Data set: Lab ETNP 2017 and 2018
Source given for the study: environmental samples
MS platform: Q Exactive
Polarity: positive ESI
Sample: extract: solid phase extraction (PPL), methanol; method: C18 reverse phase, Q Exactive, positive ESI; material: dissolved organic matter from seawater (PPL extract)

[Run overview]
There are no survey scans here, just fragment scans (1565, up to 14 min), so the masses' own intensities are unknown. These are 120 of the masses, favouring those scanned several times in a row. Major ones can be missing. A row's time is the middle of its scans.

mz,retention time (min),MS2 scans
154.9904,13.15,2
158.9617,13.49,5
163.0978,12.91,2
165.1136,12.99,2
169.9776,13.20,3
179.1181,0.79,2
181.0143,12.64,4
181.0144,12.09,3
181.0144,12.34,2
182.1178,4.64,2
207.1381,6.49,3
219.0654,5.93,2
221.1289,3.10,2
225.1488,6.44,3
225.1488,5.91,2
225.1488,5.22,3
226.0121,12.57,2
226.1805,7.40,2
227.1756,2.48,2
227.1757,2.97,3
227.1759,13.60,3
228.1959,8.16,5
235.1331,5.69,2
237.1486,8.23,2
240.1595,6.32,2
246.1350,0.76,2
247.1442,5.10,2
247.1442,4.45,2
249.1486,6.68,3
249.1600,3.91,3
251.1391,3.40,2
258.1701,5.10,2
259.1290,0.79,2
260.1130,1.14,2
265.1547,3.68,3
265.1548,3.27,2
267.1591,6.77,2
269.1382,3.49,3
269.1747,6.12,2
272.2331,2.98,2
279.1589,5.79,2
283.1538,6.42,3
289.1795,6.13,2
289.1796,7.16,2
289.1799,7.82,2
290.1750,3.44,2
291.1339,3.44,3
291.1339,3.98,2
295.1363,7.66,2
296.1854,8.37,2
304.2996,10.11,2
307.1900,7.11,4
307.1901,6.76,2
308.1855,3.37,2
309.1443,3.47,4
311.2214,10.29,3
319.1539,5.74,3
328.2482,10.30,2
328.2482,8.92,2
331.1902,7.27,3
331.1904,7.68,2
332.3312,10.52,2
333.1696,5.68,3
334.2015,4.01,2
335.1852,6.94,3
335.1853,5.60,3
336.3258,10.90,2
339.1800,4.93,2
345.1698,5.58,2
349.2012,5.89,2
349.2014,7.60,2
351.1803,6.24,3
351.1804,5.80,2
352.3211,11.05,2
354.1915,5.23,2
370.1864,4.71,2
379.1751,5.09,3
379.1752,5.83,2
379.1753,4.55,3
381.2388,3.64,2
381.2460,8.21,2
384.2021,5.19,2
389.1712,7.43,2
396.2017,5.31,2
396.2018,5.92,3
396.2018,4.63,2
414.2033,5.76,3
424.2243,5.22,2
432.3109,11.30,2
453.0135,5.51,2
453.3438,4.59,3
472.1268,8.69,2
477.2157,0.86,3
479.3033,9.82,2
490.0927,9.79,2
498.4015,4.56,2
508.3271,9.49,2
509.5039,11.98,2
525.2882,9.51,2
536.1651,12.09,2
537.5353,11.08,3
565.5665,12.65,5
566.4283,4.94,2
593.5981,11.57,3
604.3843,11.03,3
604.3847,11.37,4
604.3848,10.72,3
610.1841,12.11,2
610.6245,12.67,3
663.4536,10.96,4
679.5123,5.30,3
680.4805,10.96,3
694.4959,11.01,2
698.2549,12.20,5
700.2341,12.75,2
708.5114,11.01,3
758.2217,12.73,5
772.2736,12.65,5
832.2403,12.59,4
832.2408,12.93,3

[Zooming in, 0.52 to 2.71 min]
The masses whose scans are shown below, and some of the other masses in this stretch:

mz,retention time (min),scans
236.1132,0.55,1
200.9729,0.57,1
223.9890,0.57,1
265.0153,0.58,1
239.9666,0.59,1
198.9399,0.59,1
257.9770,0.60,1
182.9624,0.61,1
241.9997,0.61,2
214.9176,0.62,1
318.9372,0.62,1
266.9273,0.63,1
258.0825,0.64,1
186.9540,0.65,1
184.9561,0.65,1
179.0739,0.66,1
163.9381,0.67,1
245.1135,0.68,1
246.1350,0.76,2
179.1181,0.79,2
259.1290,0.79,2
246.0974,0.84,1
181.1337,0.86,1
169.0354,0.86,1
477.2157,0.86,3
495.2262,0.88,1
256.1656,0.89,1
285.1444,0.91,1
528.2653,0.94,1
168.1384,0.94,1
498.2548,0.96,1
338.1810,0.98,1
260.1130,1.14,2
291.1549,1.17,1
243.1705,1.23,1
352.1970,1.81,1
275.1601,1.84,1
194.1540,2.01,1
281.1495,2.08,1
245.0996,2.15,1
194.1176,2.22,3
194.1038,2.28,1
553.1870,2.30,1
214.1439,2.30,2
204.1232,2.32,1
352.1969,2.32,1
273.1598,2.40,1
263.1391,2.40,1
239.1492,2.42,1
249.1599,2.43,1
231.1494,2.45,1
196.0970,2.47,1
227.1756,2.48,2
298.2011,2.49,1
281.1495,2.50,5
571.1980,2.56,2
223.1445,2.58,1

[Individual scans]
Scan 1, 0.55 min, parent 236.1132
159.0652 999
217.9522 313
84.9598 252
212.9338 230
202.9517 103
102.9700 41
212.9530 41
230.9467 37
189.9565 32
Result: [M+NH4]+ of C9H14O6, probably triacetin, CC(=O)OCC(COC(C)=O)OC(C)=O. (p = 0.70).
Ranked candidates for C9H14O6 [M+NH4]+: triacetin, CC(=O)OCC(COC(C)=O)OC(C)=O: 0.70; 1,1-diacetyloxypropan-2-yl acetate, CC(=O)OC(C)C(OC(C)=O)OC(C)=O: 0.06; [2-acetyloxy-2-(2-oxopropoxy)ethyl] acetate, CC(=O)COC(COC(C)=O)OC(C)=O: 0.04; (5-acetyloxy-1,4-dioxan-2-yl)methyl acetate, CC(=O)OCC1COC(OC(C)=O)CO1: 0.04; 2,2-diacetyloxypropyl acetate, CC(=O)OCC(C)(OC(C)=O)OC(C)=O: 0.03; other: 0.13
Peak formulas, by exact mass: 159.0652 C7H11O4+

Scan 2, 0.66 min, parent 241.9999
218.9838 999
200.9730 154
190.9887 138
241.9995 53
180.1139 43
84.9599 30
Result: Likely inorganic or metal-containing ion. (p = 0.80)

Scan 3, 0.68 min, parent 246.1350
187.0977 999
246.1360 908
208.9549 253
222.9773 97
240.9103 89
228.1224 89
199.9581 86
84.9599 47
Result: Unassigned.

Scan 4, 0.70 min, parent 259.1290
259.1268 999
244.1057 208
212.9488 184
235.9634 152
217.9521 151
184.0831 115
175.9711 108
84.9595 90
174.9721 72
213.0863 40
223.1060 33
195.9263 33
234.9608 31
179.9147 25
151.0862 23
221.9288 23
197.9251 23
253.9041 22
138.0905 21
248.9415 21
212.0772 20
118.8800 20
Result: Losses from the precursor: C2H6O to 213.0863. Small ions: 151.0862 C8H11N2O+.

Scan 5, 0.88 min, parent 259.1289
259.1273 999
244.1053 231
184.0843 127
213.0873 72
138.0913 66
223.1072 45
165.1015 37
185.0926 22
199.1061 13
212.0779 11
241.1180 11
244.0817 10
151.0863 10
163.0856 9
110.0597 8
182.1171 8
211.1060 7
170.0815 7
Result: Ion C11H19N2O5+, likely [M+H]+ of C11H18N2O5; structure open. (p = 0.97).
Ranked candidates for C11H18N2O5 [M+H]+: aplysiapalythine C, CN=C1CC(O)(CO)CC(NCC(=O)O)=C1OC: 0.29; COC1=C(NC=C(O)CO)CC(O)(CO)CC1=N (in silico): 0.06; other: 0.65
Peak formulas, by exact mass: 259.1273 C11H19N2O5+ precursor; 244.1053 C10H16N2O5+•; 241.1180 C11H17N2O4+; 223.1072 C11H15N2O3+; 213.0873 C9H13N2O4+; 185.0926 C8H13N2O3+; 184.0843 C8H12N2O3+•; 165.1015 C9H13N2O+; 151.0863 C8H11N2O+; 138.0913 C8H12NO+

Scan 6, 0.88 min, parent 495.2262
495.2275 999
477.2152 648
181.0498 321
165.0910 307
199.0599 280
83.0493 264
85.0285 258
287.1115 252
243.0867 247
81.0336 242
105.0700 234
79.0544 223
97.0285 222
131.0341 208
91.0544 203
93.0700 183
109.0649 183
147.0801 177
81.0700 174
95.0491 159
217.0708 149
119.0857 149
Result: Candidate ion formulas, none certain: C22H39O10S+, score 0.63. If C22H39O10S+: fragment formulas: 477.2152 C22H37O9S+, 243.0867 C11H15O6+, 217.0708 C9H13O6+, 199.0599 C9H11O5+, 181.0498 C9H9O4+, 165.0910 C10H13O2+, 147.0801 C10H11O+, 131.0341 C5H7O4+, 119.0857 C9H11+, 109.0649 C7H9O+, 105.0700 C8H9+, 97.0285 C5H5O2+, 95.0491 C6H7O+, 93.0700 C7H9+, 91.0544 C7H7+, 85.0285 C4H5O2+, 83.0493 C5H7O+, 81.0700 C6H9+, 81.0336 C5H5O+, 79.0544 C6H7+. Losses from the precursor: H2O to 477.2152.

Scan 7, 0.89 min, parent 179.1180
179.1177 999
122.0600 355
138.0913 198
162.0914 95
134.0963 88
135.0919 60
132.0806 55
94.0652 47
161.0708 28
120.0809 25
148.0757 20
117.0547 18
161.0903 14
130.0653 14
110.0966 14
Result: Ion formula C10H15N2O+; adduct and structure open. (p = 1.00).
Peak formulas, by exact mass: 179.1177 C10H15N2O+ precursor; 162.0914 C10H12NO+; 148.0757 C9H10NO+; 138.0913 C8H12NO+; 135.0919 C8H11N2+; 134.0963 C9H12N+; 132.0806 C9H10N+; 122.0600 C7H8NO+; 120.0809 C8H10N+; 94.0652 C6H8N+

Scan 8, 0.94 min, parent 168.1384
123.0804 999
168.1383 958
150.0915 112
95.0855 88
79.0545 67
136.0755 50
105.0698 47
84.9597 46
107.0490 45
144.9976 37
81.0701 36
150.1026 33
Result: Ion formula C10H18NO+; adduct and structure open. (p = 0.99).
Peak formulas, by exact mass: 168.1383 C10H18NO+ precursor; 123.0804 C8H11O+; 105.0698 C8H9+; 95.0855 C7H11+; 79.0545 C6H7+

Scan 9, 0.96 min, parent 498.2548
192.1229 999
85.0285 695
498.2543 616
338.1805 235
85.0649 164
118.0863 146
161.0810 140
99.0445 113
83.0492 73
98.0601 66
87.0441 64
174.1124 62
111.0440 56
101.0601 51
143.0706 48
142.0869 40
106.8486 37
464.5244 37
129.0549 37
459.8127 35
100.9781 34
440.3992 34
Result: Ion C21H40NO12+, likely [M+H]+ of C21H39NO12; structure open. (p = 0.95). Likely class: Organooxygen compounds.
Peak formulas, by exact mass: 498.2543 C21H40NO12+ precursor; 338.1805 C14H28NO8+; 192.1229 C8H18NO4+; 174.1124 C8H16NO3+; 161.0810 C7H13O4+; 143.0706 C7H11O3+; 118.0863 C5H12NO2+; 111.0440 C6H7O2+; 101.0601 C5H9O2+; 99.0445 C5H7O2+; 98.0601 C5H8NO+; 87.0441 C4H7O2+; 85.0649 C5H9O+; 85.0285 C4H5O2+; 83.0492 C5H7O+

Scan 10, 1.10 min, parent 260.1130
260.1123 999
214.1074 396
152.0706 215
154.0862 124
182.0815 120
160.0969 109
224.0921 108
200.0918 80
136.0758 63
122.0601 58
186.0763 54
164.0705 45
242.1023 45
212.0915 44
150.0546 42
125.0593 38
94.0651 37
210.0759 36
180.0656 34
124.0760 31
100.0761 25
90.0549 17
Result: Ion C11H18NO6+, likely [M+H]+ of C11H17NO6; structure open. (p = 0.97). Likely class: Carboxylic acids and derivatives.
Peak formulas, by exact mass: 260.1123 C11H18NO6+ precursor; 242.1023 C11H16NO5+; 224.0921 C11H14NO4+; 214.1074 C10H16NO4+; 212.0915 C10H14NO4+; 210.0759 C10H12NO4+; 200.0918 C9H14NO4+; 186.0763 C8H12NO4+; 182.0815 C9H12NO3+; 180.0656 C9H10NO3+; 164.0705 C9H10NO2+; 160.0969 C7H14NO3+; 154.0862 C8H12NO2+; 152.0706 C8H10NO2+; 150.0546 C8H8NO2+; 136.0758 C8H10NO+; 125.0593 C7H9O2+; 124.0760 C7H10NO+; 122.0601 C7H8NO+; 100.0761 C5H10NO+; 94.0651 C6H8N+; 90.0549 C3H8NO2+

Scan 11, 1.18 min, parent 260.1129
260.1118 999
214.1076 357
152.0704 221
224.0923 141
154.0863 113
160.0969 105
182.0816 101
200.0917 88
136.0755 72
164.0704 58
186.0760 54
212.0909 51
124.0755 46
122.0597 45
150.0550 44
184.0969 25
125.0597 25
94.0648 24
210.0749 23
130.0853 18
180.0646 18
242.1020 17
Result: Ion C11H18NO6+, likely [M+H]+ of C11H17NO6; structure open. (p = 0.97). Likely class: Carboxylic acids and derivatives.
Peak formulas, by exact mass: 260.1118 C11H18NO6+ precursor; 242.1020 C11H16NO5+; 224.0923 C11H14NO4+; 214.1076 C10H16NO4+; 212.0909 C10H14NO4+; 200.0917 C9H14NO4+; 186.0760 C8H12NO4+; 184.0969 C9H14NO3+; 182.0816 C9H12NO3+; 180.0646 C9H10NO3+; 164.0704 C9H10NO2+; 160.0969 C7H14NO3+; 154.0863 C8H12NO2+; 152.0704 C8H10NO2+; 150.0550 C8H8NO2+; 136.0755 C8H10NO+; 130.0853 C6H12NO2+; 125.0597 C7H9O2+; 124.0755 C7H10NO+; 122.0597 C7H8NO+; 94.0648 C6H8N+

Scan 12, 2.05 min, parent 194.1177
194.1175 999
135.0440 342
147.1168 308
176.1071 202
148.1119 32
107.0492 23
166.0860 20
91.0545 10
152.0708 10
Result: Ion C11H16NO2+, likely [M+H]+ of C11H15NO2; structure open. (p = 0.85).
Ranked candidates for C11H15NO2 [M+H]+: 2-phenyl-2-(propylamino)acetic acid, CCCNC(C(=O)O)c1ccccc1: 0.12; 2-phenyl-2-(trimethylazaniumyl)acetate, C[N+](C)(C)C(C(=O)[O-])c1ccccc1: 0.07; other: 0.81
Peak formulas, by exact mass: 194.1175 C11H16NO2+ precursor; 176.1071 C11H14NO+; 166.0860 C9H12NO2+; 148.1119 C10H14N+; 135.0440 C8H7O2+; 107.0492 C7H7O+

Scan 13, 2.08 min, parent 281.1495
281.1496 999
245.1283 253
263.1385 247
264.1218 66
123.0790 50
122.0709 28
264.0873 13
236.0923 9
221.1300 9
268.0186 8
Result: Ion formula C14H21N2O4+; adduct and structure open. (p = 0.99).
Ranked candidates for C14H20N2O4 [M+H]+: NCCCC(NC(Cc1ccccc1)C(=O)O)C(=O)O: 0.16; 2,5-bis(propylamino)terephthalic acid, CCCNc1cc(C(=O)O)c(NCCC)cc1C(=O)O: 0.09; other: 0.75
Peak formulas, by exact mass: 281.1496 C14H21N2O4+ precursor; 263.1385 C14H19N2O3+; 245.1283 C14H17N2O2+

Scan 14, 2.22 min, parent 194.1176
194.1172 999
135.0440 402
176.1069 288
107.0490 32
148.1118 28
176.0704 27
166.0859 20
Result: Ion C11H16NO2+, likely [M+H]+ of C11H15NO2; structure open. (p = 0.86).
Ranked candidates for C11H15NO2 [M+H]+: 2-phenyl-2-(propylamino)acetic acid, CCCNC(C(=O)O)c1ccccc1: 0.12; 2-phenyl-2-(trimethylazaniumyl)acetate, C[N+](C)(C)C(C(=O)[O-])c1ccccc1: 0.07; other: 0.81
Peak formulas, by exact mass: 194.1172 C11H16NO2+ precursor; 176.1069 C11H14NO+; 166.0859 C9H12NO2+; 148.1118 C10H14N+; 135.0440 C8H7O2+; 107.0490 C7H7O+

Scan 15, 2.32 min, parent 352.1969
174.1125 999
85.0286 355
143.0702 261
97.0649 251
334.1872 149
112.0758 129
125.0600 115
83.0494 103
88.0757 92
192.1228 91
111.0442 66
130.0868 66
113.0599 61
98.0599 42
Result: Tentative composition C15H30NO8+. (p = 0.90).
Peak formulas, by exact mass: 192.1228 C8H18NO4+; 174.1125 C8H16NO3+; 143.0702 C7H11O3+; 130.0868 C6H12NO2+; 125.0600 C7H9O2+; 113.0599 C6H9O2+; 112.0758 C6H10NO+; 111.0442 C6H7O2+; 98.0599 C5H8NO+; 97.0649 C6H9O+; 88.0757 C4H10NO+; 85.0286 C4H5O2+; 83.0494 C5H7O+

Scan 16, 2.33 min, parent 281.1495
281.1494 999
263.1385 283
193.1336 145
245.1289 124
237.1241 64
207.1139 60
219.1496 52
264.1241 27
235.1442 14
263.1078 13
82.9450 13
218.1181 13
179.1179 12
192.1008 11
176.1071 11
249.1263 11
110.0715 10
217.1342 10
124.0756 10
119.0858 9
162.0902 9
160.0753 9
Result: Ion formula C14H21N2O4+; adduct and structure open. (p = 0.91).
Peak formulas, by exact mass: 281.1494 C14H21N2O4+ precursor; 263.1385 C14H19N2O3+; 245.1289 C14H17N2O2+; 237.1241 C12H17N2O3+; 235.1442 C13H19N2O2+; 219.1496 C13H19N2O+; 218.1181 C13H16NO2+; 193.1336 C11H17N2O+; 179.1179 C10H15N2O+

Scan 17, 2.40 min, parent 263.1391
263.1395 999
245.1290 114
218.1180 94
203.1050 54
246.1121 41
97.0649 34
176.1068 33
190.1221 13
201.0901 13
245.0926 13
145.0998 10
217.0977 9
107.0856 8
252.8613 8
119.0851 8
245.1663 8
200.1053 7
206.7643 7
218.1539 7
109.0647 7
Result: Ion formula C14H19N2O3+; adduct and structure open. (p = 0.99).
Peak formulas, by exact mass: 263.1395 C14H19N2O3+ precursor; 246.1121 C14H16NO3+; 245.1290 C14H17N2O2+; 218.1180 C13H16NO2+; 217.0977 C12H13N2O2+; 201.0901 C13H13O2+; 190.1221 C12H16NO+; 176.1068 C11H14NO+; 119.0851 C9H11+; 109.0647 C7H9O+; 107.0856 C8H11+; 97.0649 C6H9O+

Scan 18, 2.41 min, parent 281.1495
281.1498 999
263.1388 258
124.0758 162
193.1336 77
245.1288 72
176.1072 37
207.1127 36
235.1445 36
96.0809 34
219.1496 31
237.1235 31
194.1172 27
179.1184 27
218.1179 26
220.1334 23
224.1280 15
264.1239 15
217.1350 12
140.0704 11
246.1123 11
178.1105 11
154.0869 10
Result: Ion formula C14H21N2O4+; adduct and structure open. (p = 0.96).
Peak formulas, by exact mass: 281.1498 C14H21N2O4+ precursor; 264.1239 C14H18NO4+; 263.1388 C14H19N2O3+; 246.1123 C14H16NO3+; 245.1288 C14H17N2O2+; 237.1235 C12H17N2O3+; 235.1445 C13H19N2O2+; 224.1280 C12H18NO3+; 220.1334 C13H18NO2+; 219.1496 C13H19N2O+; 218.1179 C13H16NO2+; 207.1127 C11H15N2O2+; 194.1172 C11H16NO2+; 193.1336 C11H17N2O+; 179.1184 C10H15N2O+; 176.1072 C11H14NO+; 154.0869 C8H12NO2+; 140.0704 C7H10NO2+; 124.0758 C7H10NO+; 96.0809 C6H10N+

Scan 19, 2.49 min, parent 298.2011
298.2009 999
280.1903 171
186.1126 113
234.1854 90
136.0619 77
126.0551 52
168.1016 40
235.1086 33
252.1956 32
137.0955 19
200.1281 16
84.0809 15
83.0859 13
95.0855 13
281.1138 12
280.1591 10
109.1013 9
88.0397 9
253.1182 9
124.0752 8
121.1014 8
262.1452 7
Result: Ion formula C16H28NO4+; adduct and structure open. (p = 0.91).
Peak formulas, by exact mass: 298.2009 C16H28NO4+ precursor; 280.1903 C16H26NO3+; 252.1956 C15H26NO2+; 234.1854 C15H24NO+; 200.1281 C10H18NO3+; 186.1126 C9H16NO3+; 168.1016 C9H14NO2+; 137.0955 C9H13O+; 126.0551 C6H8NO2+; 124.0752 C7H10NO+; 121.1014 C9H13+; 109.1013 C8H13+; 95.0855 C7H11+; 88.0397 C3H6NO2+; 84.0809 C5H10N+; 83.0859 C6H11+

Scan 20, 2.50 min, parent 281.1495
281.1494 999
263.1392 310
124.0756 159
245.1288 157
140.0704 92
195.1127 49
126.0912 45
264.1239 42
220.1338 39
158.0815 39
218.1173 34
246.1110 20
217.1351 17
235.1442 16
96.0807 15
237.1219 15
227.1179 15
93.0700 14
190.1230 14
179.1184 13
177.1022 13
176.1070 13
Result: Ion formula C14H21N2O4+; adduct and structure open. (p = 0.96).
Peak formulas, by exact mass: 281.1494 C14H21N2O4+ precursor; 264.1239 C14H18NO4+; 263.1392 C14H19N2O3+; 245.1288 C14H17N2O2+; 235.1442 C13H19N2O2+; 227.1179 C14H15N2O+; 220.1338 C13H18NO2+; 218.1173 C13H16NO2+; 195.1127 C10H15N2O2+; 190.1230 C12H16NO+; 179.1184 C10H15N2O+; 177.1022 C10H13N2O+; 176.1070 C11H14NO+; 158.0815 C7H12NO3+; 140.0704 C7H10NO2+; 126.0912 C7H12NO+; 124.0756 C7H10NO+; 96.0807 C6H10N+; 93.0700 C7H9+

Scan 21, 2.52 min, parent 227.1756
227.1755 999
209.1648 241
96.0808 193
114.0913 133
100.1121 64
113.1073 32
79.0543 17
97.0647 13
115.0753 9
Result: Ion formula C12H23N2O2+; adduct and structure open. (p = 0.99).
Peak formulas, by exact mass: 227.1755 C12H23N2O2+ precursor; 209.1648 C12H21N2O+; 114.0913 C6H12NO+; 113.1073 C6H13N2+; 100.1121 C6H14N+; 97.0647 C6H9O+; 96.0808 C6H10N+; 79.0543 C6H7+

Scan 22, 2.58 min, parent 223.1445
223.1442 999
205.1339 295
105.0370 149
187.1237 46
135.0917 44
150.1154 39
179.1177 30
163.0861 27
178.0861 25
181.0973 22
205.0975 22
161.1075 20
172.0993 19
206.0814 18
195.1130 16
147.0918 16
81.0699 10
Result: Ion formula C12H19N2O2+; adduct and structure open. (p = 0.95).
Peak formulas, by exact mass: 223.1442 C12H19N2O2+ precursor; 205.1339 C12H17N2O+; 195.1130 C10H15N2O2+; 187.1237 C12H15N2+; 181.0973 C9H13N2O2+; 179.1177 C10H15N2O+; 178.0861 C10H12NO2+; 163.0861 C9H11N2O+; 161.1075 C10H13N2+; 150.1154 C9H14N2+•; 147.0918 C9H11N2+; 135.0917 C8H11N2+

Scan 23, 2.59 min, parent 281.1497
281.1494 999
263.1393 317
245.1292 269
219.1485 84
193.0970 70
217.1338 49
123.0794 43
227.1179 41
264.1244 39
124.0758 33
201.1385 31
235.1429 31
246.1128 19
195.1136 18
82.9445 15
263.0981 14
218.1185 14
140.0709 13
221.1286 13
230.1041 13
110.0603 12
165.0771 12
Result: Ion formula C14H21N2O4+; adduct and structure open. (p = 1.00).
Peak formulas, by exact mass: 281.1494 C14H21N2O4+ precursor; 263.1393 C14H19N2O3+; 246.1128 C14H16NO3+; 245.1292 C14H17N2O2+; 227.1179 C14H15N2O+; 221.1286 C12H17N2O2+; 219.1485 C13H19N2O+; 218.1185 C13H16NO2+; 217.1338 C13H17N2O+; 201.1385 C13H17N2+; 195.1136 C10H15N2O2+; 193.0970 C10H13N2O2+; 140.0709 C7H10NO2+; 124.0758 C7H10NO+

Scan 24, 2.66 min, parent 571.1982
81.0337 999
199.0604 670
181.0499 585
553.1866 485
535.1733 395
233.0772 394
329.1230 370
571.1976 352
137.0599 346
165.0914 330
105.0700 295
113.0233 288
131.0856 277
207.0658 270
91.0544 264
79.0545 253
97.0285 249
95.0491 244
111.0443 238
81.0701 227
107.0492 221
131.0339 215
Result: Formula only (level 4): ion C21H35N2O16+; adduct uncertain.
Peak formulas, by exact mass: 571.1976 C21H35N2O16+ precursor; 553.1866 C21H33N2O15+; 329.1230 C15H21O8+; 233.0772 C8H13N2O6+; 207.0658 C11H11O4+; 199.0604 C9H11O5+; 181.0499 C9H9O4+; 165.0914 C10H13O2+; 137.0599 C8H9O2+; 131.0856 C10H11+; 131.0339 C5H7O4+; 113.0233 C5H5O3+; 111.0443 C6H7O2+; 107.0492 C7H7O+; 105.0700 C8H9+; 97.0285 C5H5O2+; 95.0491 C6H7O+; 91.0544 C7H7+; 81.0701 C6H9+; 81.0337 C5H5O+; 79.0545 C6H7+

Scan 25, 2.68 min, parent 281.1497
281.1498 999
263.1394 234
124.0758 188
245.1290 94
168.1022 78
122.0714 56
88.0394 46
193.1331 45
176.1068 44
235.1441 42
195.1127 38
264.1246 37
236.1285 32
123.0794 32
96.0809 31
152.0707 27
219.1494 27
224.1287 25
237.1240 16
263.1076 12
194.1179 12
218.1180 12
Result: Ion formula C14H21N2O4+; adduct and structure open. (p = 0.96).
Peak formulas, by exact mass: 281.1498 C14H21N2O4+ precursor; 263.1394 C14H19N2O3+; 245.1290 C14H17N2O2+; 237.1240 C12H17N2O3+; 236.1285 C13H18NO3+; 235.1441 C13H19N2O2+; 224.1287 C12H18NO3+; 219.1494 C13H19N2O+; 218.1180 C13H16NO2+; 195.1127 C10H15N2O2+; 194.1179 C11H16NO2+; 193.1331 C11H17N2O+; 176.1068 C11H14NO+; 168.1022 C9H14NO2+; 152.0707 C8H10NO2+; 124.0758 C7H10NO+; 96.0809 C6H10N+; 88.0394 C3H6NO2+

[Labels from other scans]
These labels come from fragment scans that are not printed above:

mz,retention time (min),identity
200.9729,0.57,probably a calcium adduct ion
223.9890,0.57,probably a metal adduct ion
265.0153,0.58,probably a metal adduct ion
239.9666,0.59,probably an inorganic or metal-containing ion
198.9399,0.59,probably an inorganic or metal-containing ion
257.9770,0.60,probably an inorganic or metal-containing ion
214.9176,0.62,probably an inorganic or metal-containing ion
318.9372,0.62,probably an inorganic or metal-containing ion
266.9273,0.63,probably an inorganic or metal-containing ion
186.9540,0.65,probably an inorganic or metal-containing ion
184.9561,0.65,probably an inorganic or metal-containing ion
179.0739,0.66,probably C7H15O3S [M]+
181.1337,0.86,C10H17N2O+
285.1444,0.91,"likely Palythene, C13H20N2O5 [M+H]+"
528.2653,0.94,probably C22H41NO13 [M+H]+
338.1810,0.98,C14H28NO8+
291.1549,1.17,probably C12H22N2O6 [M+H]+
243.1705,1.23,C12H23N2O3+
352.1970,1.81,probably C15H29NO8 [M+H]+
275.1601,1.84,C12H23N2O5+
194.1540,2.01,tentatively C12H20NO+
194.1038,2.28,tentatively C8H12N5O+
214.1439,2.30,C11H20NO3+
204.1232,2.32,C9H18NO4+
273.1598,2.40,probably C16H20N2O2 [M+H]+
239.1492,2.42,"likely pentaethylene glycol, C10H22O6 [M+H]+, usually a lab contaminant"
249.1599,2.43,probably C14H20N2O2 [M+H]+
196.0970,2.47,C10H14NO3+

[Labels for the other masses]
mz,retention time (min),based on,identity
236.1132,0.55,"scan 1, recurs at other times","likely triacetin, C9H14O6 [M+NH4]+ (perhaps background, or a peak's tail)"
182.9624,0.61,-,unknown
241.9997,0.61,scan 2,probably an inorganic or metal-containing ion
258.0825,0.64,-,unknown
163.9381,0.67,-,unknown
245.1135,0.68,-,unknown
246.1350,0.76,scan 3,unknown
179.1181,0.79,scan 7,C10H15N2O+
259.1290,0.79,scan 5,probably C11H18N2O5 [M+H]+
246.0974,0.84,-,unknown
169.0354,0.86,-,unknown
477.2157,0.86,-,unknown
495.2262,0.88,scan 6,unknown
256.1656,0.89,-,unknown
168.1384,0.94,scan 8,C10H18NO+
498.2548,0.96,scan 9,probably C21H39NO12 [M+H]+
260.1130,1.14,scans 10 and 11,probably C11H17NO6 [M+H]+
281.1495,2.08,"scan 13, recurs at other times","C14H21N2O4+ (perhaps background, or a peak's tail)"
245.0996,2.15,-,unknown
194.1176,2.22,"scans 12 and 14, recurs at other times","probably C11H15NO2 [M+H]+ (perhaps background, or a peak's tail)"
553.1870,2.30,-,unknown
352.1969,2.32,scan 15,tentatively C15H30NO8+
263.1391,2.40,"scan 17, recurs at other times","C14H19N2O3+ (perhaps background, or a peak's tail)"
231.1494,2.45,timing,probably [M+H-H2O]+ of the molecule that gives 249.1599 (C14H20N2O2)
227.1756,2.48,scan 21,C12H23N2O2+
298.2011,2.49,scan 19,C16H28NO4+
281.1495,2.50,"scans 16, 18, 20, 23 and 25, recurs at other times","C14H21N2O4+ (perhaps background, or a peak's tail)"
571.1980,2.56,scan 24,C21H35N2O16+
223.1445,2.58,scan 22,C12H19N2O2+

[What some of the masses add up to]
- At 2.43 min, 2 masses probably come from one molecule, C14H20N2O2: 249.1599 [M+H]+ and 231.1494 [M+H-H2O]+.